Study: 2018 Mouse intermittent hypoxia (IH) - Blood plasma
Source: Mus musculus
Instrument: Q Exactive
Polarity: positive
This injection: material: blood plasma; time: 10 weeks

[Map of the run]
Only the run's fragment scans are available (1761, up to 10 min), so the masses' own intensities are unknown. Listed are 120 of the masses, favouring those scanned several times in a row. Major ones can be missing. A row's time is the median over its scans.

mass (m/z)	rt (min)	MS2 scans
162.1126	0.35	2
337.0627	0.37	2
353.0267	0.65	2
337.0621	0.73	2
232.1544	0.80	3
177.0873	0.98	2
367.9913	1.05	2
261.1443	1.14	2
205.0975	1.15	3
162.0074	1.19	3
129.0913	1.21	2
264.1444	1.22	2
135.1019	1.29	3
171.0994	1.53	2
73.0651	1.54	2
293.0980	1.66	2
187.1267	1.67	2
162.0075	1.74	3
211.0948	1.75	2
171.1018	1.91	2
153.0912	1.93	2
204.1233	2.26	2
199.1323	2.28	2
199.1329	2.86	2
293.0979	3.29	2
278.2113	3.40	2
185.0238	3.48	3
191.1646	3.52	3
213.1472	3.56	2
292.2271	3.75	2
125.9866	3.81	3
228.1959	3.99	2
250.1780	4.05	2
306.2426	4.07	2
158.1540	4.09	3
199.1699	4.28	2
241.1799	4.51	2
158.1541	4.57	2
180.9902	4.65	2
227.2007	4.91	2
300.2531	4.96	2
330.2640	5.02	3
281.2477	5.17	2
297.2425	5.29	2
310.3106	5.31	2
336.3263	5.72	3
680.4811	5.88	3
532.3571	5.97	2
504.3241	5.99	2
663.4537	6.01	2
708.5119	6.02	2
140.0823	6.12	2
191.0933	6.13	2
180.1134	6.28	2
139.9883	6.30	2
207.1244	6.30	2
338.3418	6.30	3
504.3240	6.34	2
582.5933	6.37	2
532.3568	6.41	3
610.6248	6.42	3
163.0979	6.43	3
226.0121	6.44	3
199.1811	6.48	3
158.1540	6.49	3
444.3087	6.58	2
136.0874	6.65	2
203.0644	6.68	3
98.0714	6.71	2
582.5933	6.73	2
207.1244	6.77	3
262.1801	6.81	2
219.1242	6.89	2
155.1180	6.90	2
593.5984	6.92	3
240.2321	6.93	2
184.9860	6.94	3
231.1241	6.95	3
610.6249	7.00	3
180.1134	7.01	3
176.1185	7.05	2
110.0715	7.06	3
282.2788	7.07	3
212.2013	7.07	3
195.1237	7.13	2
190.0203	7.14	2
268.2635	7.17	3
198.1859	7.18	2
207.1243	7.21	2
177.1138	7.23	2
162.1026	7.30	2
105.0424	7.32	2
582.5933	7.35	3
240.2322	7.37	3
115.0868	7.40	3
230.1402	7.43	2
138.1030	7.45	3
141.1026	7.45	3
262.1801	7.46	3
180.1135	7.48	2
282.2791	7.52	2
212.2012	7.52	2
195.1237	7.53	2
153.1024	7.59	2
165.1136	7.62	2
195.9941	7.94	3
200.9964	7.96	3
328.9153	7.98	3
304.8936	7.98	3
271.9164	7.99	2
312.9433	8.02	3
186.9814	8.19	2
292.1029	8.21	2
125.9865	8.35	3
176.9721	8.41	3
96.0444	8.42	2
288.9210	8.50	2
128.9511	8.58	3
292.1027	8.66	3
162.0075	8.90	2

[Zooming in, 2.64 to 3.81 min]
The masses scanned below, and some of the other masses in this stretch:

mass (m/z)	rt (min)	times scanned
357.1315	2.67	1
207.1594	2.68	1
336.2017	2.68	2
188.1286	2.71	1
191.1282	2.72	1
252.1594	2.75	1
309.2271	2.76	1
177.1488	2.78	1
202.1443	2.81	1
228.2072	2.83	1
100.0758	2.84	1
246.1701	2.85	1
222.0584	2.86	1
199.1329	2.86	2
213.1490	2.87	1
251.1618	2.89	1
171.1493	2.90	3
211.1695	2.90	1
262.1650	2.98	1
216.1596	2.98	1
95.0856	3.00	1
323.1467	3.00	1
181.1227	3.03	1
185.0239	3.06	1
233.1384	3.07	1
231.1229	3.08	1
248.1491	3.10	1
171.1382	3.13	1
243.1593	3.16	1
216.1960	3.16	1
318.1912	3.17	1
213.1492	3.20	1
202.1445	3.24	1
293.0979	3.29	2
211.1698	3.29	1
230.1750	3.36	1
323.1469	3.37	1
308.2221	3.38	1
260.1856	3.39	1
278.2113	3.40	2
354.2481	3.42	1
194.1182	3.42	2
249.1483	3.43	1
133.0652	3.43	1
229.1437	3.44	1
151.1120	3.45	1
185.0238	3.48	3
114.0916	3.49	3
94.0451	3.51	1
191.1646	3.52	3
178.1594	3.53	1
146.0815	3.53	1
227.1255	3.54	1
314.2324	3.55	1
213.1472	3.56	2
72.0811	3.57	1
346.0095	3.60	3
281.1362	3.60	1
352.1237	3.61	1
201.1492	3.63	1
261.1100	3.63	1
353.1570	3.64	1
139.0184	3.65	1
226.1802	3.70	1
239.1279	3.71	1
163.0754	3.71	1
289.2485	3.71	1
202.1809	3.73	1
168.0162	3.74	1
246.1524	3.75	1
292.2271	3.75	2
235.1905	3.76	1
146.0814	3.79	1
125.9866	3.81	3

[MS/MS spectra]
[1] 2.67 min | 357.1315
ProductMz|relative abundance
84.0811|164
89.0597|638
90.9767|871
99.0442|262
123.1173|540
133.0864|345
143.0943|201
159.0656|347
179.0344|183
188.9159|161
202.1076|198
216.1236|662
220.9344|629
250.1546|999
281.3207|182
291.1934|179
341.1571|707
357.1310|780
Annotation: By mass alone: 159.0656 C7H11O4+, 133.0864 C6H13O3+, 123.1173 C9H15+, 99.0442 C5H7O2+, 89.0597 C4H9O2+, 84.0811 C5H10N+. Commonly read as 133.0864 (polyethylene glycol unit), 89.0597 (polyethylene glycol unit), 84.0811 (lysine or pipecolate immonium), though other structures fit. No formula scored well. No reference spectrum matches.

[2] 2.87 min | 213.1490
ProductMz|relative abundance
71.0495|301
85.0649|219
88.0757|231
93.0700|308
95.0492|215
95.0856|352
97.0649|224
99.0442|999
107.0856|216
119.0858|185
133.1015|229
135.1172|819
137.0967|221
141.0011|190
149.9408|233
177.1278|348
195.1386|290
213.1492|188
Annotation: Composition C12H21O3+; not identified further. Estimated probability 1.00.
Peak assignments: 213.1492 precursor; 195.1386 C12H19O2+; 177.1278 C12H17O+; 137.0967 C9H13O+; 135.1172 C10H15+; 133.1015 C10H13+; 119.0858 C9H11+; 107.0856 C8H11+; 99.0442 C5H7O2+; 97.0649 C6H9O+; 95.0856 C7H11+; 95.0492 C6H7O+; 93.0700 C7H9+; 85.0649 C5H9O+; 71.0495 C4H7O+

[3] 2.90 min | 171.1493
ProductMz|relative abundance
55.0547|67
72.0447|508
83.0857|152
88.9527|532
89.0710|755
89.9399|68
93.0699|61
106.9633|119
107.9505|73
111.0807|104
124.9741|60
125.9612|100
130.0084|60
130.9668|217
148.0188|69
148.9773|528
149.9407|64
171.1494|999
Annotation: Composition C9H19N2O+; not identified further. Estimated probability 0.96.
Peak assignments: 171.1494 precursor; 111.0807 C7H11O+; 93.0699 C7H9+; 89.0710 C3H9N2O+; 83.0857 C6H11+; 72.0447 C3H6NO+; 55.0547 C4H7+
Chance of each structure for C9H18N2O [M+H]+: 3-Cyclohexyl-1,1-dimethylurea, CN(C)C(=O)NC1CCCCC1 38%; none of these 62%

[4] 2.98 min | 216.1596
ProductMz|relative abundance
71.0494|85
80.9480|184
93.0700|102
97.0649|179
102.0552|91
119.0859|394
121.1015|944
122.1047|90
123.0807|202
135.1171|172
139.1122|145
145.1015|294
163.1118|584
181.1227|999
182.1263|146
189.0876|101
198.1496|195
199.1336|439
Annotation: Likely formula C11H18O3 ([M+NH4]+, ion C11H22NO3+). Estimated probability 0.96.
Peak assignments: 199.1336 C11H19O3+; 198.1496 C11H20NO2+; 181.1227 C11H17O2+; 163.1118 C11H15O+; 145.1015 C11H13+; 139.1122 C9H15O+; 135.1171 C10H15+; 123.0807 C8H11O+; 121.1015 C9H13+; 119.0859 C9H11+; 97.0649 C6H9O+; 93.0700 C7H9+; 71.0494 C4H7O+
Chance of each structure for C11H18O3 [M+NH4]+: 5-(6-oxoheptyl)oxolan-2-one, CC(=O)CCCCCC1CCC(=O)O1 30%; undecane-2,5,10-trione, CC(=O)CCCCC(=O)CCC(C)=O 12%; CC(=O)CCCCC1OC(=O)CC1C (in silico) 4%; none of these 54%

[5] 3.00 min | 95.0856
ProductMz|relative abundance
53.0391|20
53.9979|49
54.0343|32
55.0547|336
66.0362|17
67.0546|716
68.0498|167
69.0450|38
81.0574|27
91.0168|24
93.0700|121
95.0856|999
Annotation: Composition C7H11+; not identified further. Estimated probability 1.00.
Peak assignments: 95.0856 precursor; 67.0546 C5H7+; 55.0547 C4H7+
Chance of each structure for C7H12O [M+H-H2O]+: 2E,4Z-Heptadien-1-ol, CCC=CC=CCO 13%; none of these 87%

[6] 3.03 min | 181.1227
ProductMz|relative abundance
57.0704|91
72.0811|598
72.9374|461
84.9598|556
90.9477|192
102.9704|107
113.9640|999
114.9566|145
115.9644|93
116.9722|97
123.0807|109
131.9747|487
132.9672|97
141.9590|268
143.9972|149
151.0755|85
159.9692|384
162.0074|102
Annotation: Ion formula probably C11H17O2+. Possibly formed in the source. Some main peaks are unassigned, so the spectrum may be mixed.

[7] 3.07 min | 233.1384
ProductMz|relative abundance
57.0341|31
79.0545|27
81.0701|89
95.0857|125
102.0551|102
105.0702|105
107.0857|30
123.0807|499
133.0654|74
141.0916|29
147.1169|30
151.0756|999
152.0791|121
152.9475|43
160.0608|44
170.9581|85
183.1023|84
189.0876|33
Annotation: Likely formula C11H20O5 ([M+H]+, ion C11H21O5+). Estimated probability 0.94.
Peak assignments: 183.1023 C10H15O3+; 151.0756 C9H11O2+; 133.0654 C9H9O+; 123.0807 C8H11O+; 105.0702 C8H9+; 95.0857 C7H11+; 81.0701 C6H9+

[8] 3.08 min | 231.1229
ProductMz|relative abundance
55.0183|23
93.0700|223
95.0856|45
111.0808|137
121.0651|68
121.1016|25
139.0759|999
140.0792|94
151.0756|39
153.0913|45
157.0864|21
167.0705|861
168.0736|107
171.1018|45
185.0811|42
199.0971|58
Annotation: Likely formula C11H18O5 ([M+H]+, ion C11H19O5+). Estimated probability 0.97.
Peak assignments: 199.0971 C10H15O4+; 185.0811 C9H13O4+; 171.1018 C9H15O3+; 167.0705 C9H11O3+; 153.0913 C9H13O2+; 139.0759 C8H11O2+; 121.0651 C8H9O+; 111.0808 C7H11O+; 95.0856 C7H11+; 93.0700 C7H9+
Chance of each structure for C11H18O5 [M+H]+: dimethyl 4-oxononanedioate, COC(=O)CCCCC(=O)CCC(=O)OC 18%; none of these 82%

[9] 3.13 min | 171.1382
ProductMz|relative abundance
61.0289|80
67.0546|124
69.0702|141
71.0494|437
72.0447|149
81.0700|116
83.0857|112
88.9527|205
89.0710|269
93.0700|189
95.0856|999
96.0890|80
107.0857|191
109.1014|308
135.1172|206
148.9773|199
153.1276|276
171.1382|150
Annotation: Composition C10H19O2+; not identified further. Estimated probability 1.00.
Peak assignments: 171.1382 precursor; 153.1276 C10H17O+; 135.1172 C10H15+; 109.1014 C8H13+; 107.0857 C8H11+; 95.0856 C7H11+; 93.0700 C7H9+; 83.0857 C6H11+; 81.0700 C6H9+; 71.0494 C4H7O+; 69.0702 C5H9+; 67.0546 C5H7+; 61.0289 C2H5O2+

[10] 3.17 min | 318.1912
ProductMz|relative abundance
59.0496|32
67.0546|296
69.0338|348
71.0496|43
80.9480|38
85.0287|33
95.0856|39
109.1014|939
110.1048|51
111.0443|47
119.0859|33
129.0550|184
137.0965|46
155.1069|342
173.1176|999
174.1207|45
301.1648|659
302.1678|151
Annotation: Likely formula C15H24O6 ([M+NH4]+, ion C15H28NO6+). Estimated probability 0.99.
Peak assignments: 301.1648 C15H25O6+; 173.1176 C9H17O3+; 155.1069 C9H15O2+; 137.0965 C9H13O+; 129.0550 C6H9O3+; 111.0443 C6H7O2+; 109.1014 C8H13+; 71.0496 C4H7O+; 69.0338 C4H5O+; 67.0546 C5H7+

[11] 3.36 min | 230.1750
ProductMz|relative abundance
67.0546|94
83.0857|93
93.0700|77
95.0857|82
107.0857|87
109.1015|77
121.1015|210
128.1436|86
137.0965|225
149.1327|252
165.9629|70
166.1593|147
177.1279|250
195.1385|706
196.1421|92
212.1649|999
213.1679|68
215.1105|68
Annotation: Composition C12H24NO3+; not identified further. Estimated probability 1.00.
Peak assignments: 212.1649 C12H22NO2+; 195.1385 C12H19O2+; 177.1279 C12H17O+; 166.1593 C11H20N+; 149.1327 C11H17+; 137.0965 C9H13O+; 128.1436 C8H18N+; 121.1015 C9H13+; 109.1015 C8H13+; 107.0857 C8H11+; 95.0857 C7H11+; 93.0700 C7H9+; 83.0857 C6H11+; 67.0546 C5H7+

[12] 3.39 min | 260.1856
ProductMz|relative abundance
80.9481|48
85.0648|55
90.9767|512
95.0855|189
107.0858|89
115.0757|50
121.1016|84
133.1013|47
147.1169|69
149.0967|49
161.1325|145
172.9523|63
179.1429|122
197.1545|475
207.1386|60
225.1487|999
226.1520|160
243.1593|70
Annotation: Likely formula C13H22O4 ([M+NH4]+, ion C13H26NO4+). Estimated probability 0.97.
Peak assignments: 243.1593 C13H23O4+; 225.1487 C13H21O3+; 207.1386 C13H19O2+; 197.1545 C12H21O2+; 179.1429 C12H19O+; 161.1325 C12H17+; 149.0967 C10H13O+; 147.1169 C11H15+; 133.1013 C10H13+; 121.1016 C9H13+; 115.0757 C6H11O2+; 107.0858 C8H11+; 95.0855 C7H11+; 85.0648 C5H9O+

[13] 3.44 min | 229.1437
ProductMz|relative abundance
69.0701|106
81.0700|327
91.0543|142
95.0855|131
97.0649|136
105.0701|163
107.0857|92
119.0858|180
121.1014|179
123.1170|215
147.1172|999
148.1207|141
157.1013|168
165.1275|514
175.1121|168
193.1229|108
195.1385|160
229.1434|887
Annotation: C12H20O4, [M+H]+: FA 12:2;O2 or an isomer (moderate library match). Only the carbons, unsaturation and extra oxygens of the chain are known. Compound class: fatty acid.
Peak assignments: 229.1434 precursor; 193.1229 C12H17O2+; 175.1121 C12H15O+; 165.1275 C11H17O+; 157.1013 C12H13+; 147.1172 C11H15+; 123.1170 C9H15+; 121.1014 C9H13+; 119.0858 C9H11+; 107.0857 C8H11+; 105.0701 C8H9+; 97.0649 C6H9O+; 95.0855 C7H11+; 91.0543 C7H7+; 81.0700 C6H9+; 69.0701 C5H9+

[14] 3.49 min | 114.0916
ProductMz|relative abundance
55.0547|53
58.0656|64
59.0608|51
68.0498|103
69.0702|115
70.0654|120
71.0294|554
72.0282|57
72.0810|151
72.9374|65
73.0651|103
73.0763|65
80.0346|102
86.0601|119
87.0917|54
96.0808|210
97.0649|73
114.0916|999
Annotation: Likely formula C6H11NO ([M+H]+, ion C6H12NO+). Estimated probability 0.76.
Peak assignments: 114.0916 precursor; 97.0649 C6H9O+; 96.0808 C6H10N+; 86.0601 C4H8NO+; 73.0651 C4H9O+; 72.0810 C4H10N+; 70.0654 C4H8N+; 69.0702 C5H9+; 68.0498 C4H6N+; 58.0656 C3H8N+; 55.0547 C4H7+

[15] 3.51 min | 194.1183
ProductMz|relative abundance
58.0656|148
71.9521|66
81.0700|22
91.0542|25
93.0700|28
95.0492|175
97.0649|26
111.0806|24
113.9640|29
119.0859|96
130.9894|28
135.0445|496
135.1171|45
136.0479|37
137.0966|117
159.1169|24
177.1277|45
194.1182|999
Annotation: [M]+ of C11H16NO2; best candidate, uncertain: (4-carboxyphenyl)methyl-trimethylazanium, C[N+](C)(C)Cc1ccc(C(=O)O)cc1. Estimated probability 0.65.
Peak assignments: 194.1182 precursor; 137.0966 C9H13O+; 135.1171 C10H15+; 135.0445 C8H7O2+; 119.0859 C9H11+; 111.0806 C7H11O+; 97.0649 C6H9O+; 95.0492 C6H7O+; 93.0700 C7H9+; 91.0542 C7H7+; 81.0700 C6H9+; 58.0656 C3H8N+
Chance of each structure for C11H16NO2 [M]+: (4-carboxyphenyl)methyl-trimethylazanium, C[N+](C)(C)Cc1ccc(C(=O)O)cc1 65%; none of these 35%

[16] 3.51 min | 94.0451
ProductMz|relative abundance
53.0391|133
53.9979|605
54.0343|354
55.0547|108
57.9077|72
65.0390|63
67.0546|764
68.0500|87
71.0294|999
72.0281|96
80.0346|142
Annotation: No formula scored well. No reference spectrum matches.

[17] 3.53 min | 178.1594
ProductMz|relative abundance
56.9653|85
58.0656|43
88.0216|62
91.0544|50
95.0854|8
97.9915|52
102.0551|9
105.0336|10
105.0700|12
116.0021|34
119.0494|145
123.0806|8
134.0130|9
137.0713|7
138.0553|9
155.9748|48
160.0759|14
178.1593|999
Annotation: Ion formula probably C12H20N+.

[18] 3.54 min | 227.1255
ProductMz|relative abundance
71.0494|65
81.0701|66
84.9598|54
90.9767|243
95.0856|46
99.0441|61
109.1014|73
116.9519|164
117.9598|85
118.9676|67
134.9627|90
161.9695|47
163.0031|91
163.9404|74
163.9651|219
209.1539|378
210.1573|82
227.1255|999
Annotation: Ion formula probably C10H20NaO4+. Some main peaks are unassigned, so the spectrum may be mixed.

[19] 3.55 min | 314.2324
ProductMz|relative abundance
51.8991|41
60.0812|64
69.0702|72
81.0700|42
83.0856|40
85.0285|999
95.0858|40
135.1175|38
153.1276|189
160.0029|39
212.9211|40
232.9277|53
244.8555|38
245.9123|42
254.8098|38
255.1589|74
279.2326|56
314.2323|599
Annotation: CAR 10:1, C17H31NO4, [M+H]+; acylcarnitine by its class-specific fragments.
Peak assignments: 314.2323 precursor; 255.1589 C14H23O4+; 153.1276 C10H17O+; 85.0285 C4H5O2+; 81.0700 C6H9+; 69.0702 C5H9+; 60.0812 C3H10N+

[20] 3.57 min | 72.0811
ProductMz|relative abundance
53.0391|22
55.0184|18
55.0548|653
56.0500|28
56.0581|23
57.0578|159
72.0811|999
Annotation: Ion formula probably C4H10N+. Estimated probability 0.87.
Peak assignments: 72.0811 precursor; 56.0500 C3H6N+; 55.0548 C4H7+

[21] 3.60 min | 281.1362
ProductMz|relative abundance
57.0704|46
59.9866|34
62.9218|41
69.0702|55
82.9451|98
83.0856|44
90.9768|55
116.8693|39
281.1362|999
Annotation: Ion formula probably C13H22NaO5+. Another ion of the same compound would help confirm this.

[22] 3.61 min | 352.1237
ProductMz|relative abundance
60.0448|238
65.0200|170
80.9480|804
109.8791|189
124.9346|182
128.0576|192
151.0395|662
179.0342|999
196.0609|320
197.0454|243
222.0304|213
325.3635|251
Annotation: Ion formula probably C13H22NO10+. Some main peaks are unassigned, so the spectrum may be mixed.

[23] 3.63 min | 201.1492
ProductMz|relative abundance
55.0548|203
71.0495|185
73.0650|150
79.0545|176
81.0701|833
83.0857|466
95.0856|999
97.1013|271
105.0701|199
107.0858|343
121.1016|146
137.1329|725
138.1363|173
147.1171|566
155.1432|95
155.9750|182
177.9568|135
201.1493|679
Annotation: Level 3: related to the [M+H-H2O]+ ion of Brassylic acid, O=C(O)CCCCCCCCCCCC(=O)O, with -C2H2 (-26.0157 Da). Ion formula C11H21O3+. Treat the relationship as a lead only.
Peak assignments: 201.1493 precursor; 155.1432 C10H19O+; 147.1171 C11H15+; 137.1329 C10H17+; 121.1016 C9H13+; 107.0858 C8H11+; 105.0701 C8H9+; 97.1013 C7H13+; 95.0856 C7H11+; 83.0857 C6H11+; 81.0701 C6H9+; 79.0545 C6H7+; 73.0650 C4H9O+; 71.0495 C4H7O+; 55.0548 C4H7+

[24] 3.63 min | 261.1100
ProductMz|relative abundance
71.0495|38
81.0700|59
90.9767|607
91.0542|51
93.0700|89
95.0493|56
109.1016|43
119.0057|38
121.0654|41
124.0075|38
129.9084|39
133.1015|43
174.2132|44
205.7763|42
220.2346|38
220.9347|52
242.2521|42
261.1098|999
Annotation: Composition C13H18NaO4+; not identified further. Another ion of the same compound would help confirm this.

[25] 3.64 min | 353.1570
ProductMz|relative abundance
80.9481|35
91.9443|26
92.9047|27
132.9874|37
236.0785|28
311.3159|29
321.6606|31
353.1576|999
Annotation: Ion formula probably C16H26NaO7+. Another ion of the same compound would help confirm this.

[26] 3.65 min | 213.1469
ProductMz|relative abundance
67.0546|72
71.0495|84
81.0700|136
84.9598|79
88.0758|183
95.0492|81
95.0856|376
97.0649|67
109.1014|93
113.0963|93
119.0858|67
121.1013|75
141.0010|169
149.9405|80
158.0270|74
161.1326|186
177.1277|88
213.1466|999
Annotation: Ion formula probably C10H22NaO3+. Another ion of the same compound would help confirm this. Estimated probability 0.58.
Peak assignments: 213.1466 precursor; 121.1013 C9H13+; 113.0963 C7H13O+; 109.1014 C8H13+; 97.0649 C6H9O+; 95.0856 C7H11+; 81.0700 C6H9+; 71.0495 C4H7O+; 67.0546 C5H7+

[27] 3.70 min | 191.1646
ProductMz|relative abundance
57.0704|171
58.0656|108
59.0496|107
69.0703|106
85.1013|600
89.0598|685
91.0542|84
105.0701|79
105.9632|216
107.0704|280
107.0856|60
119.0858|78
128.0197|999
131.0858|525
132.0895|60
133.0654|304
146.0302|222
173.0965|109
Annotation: Likely formula C10H22O3 ([M+H]+, ion C10H23O3+). Some main peaks are unassigned, so the spectrum may be mixed.

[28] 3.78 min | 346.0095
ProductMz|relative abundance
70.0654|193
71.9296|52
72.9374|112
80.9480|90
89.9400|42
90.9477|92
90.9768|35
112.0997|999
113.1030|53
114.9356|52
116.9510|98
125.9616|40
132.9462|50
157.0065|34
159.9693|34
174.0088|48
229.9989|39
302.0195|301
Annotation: Probably not a sample metabolite as such: iron adduct ion, FeC10H14N2O8+. A better scan would help confirm this. Estimated probability 0.68.

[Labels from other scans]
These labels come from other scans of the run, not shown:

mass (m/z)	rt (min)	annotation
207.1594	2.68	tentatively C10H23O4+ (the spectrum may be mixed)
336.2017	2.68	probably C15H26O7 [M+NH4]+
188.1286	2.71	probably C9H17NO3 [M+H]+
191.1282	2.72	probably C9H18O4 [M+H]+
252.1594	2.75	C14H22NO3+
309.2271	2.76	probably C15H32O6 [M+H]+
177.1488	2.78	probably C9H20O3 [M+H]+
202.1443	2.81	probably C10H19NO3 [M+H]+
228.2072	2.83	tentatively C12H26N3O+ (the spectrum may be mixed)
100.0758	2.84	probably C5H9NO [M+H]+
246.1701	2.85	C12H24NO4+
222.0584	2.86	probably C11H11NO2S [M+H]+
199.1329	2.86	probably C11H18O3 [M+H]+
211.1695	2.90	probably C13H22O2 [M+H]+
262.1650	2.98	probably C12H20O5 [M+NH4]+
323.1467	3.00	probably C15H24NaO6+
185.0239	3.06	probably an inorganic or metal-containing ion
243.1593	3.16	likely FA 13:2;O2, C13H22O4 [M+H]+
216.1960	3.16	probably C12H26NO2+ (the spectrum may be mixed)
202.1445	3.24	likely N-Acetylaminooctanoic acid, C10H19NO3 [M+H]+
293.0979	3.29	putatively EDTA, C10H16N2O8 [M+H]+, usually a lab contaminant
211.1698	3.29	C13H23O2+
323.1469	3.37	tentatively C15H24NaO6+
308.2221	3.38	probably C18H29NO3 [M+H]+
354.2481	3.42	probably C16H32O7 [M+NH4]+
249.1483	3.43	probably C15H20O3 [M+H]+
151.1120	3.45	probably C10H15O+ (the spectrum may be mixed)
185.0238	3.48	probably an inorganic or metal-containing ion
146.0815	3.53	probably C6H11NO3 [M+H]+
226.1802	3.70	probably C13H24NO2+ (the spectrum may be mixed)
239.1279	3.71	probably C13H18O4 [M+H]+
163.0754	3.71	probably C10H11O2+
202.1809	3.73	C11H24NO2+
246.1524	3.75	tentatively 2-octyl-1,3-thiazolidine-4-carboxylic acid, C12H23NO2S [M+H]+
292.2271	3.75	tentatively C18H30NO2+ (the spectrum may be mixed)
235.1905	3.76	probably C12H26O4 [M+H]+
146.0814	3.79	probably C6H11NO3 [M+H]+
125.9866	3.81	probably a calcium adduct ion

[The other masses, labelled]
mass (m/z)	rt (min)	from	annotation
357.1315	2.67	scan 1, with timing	probably [M+K]+ of the molecule that gives 336.2017 (C15H26O7)
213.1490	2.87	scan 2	C12H21O3+
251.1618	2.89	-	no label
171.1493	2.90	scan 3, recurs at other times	C9H19N2O+ (perhaps background, or a peak's tail)
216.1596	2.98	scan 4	probably C11H18O3 [M+NH4]+
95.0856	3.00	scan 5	C7H11+
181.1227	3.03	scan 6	tentatively C11H17O2+ (the spectrum may be mixed)
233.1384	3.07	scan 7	probably C11H20O5 [M+H]+
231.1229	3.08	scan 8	probably C11H18O5 [M+H]+
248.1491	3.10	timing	probably [M+NH4]+ of the molecule that gives 231.1229 (C11H18O5)
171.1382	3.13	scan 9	C10H19O2+
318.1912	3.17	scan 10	probably C15H24O6 [M+NH4]+
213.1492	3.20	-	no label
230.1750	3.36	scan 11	C12H24NO3+
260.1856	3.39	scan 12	probably C13H22O4 [M+NH4]+
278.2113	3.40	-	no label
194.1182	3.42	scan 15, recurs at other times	tentatively (4-carboxyphenyl)methyl-trimethylazanium, C11H16NO2 [M]+, usually a lab contaminant (perhaps background, or a peak's tail)
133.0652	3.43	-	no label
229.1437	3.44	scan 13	tentatively FA 12:2;O2 or an isomer, C12H20O4 [M+H]+
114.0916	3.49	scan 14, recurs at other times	probably C6H11NO [M+H]+ (perhaps background, or a peak's tail)
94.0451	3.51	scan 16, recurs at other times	no label (perhaps background, or a peak's tail)
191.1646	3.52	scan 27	probably C10H22O3 [M+H]+ (the spectrum may be mixed)
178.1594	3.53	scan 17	tentatively C12H20N+
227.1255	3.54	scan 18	tentatively C10H20NaO4+ (the spectrum may be mixed)
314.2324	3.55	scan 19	CAR 10:1, C17H31NO4 [M+H]+
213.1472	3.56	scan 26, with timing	probably [M+Na]+ of the molecule that gives 191.1646 (C10H22O3)
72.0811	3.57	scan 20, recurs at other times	tentatively C4H10N+ (perhaps background, or a peak's tail)
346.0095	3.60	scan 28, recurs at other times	probably an iron adduct ion (perhaps background, or a peak's tail)
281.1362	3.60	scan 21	tentatively C13H22NaO5+
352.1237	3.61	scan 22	tentatively C13H22NO10+ (the spectrum may be mixed)
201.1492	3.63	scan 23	C11H21O3+
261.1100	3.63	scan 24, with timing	probably [M+Na]+ of the molecule that gives 239.1279 (C13H18O4)
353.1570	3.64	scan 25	tentatively C16H26NaO7+
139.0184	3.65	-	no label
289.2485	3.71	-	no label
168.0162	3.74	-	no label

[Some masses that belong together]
- At 2.68 min, 2 masses probably come from one molecule, C15H26O7: 336.2017 [M+NH4]+ and 357.1315 [M+K]+.
- At 3.08 min, 2 masses probably come from one molecule, C11H18O5: 231.1229 [M+H]+ and 248.1491 [M+NH4]+.
- At 3.52 min, 2 masses probably come from one molecule, C10H22O3: 191.1646 [M+H]+ and 213.1472 [M+Na]+.
- At 3.71 min, 2 masses probably come from one molecule, C13H18O4: 239.1279 [M+H]+ and 261.1100 [M+Na]+.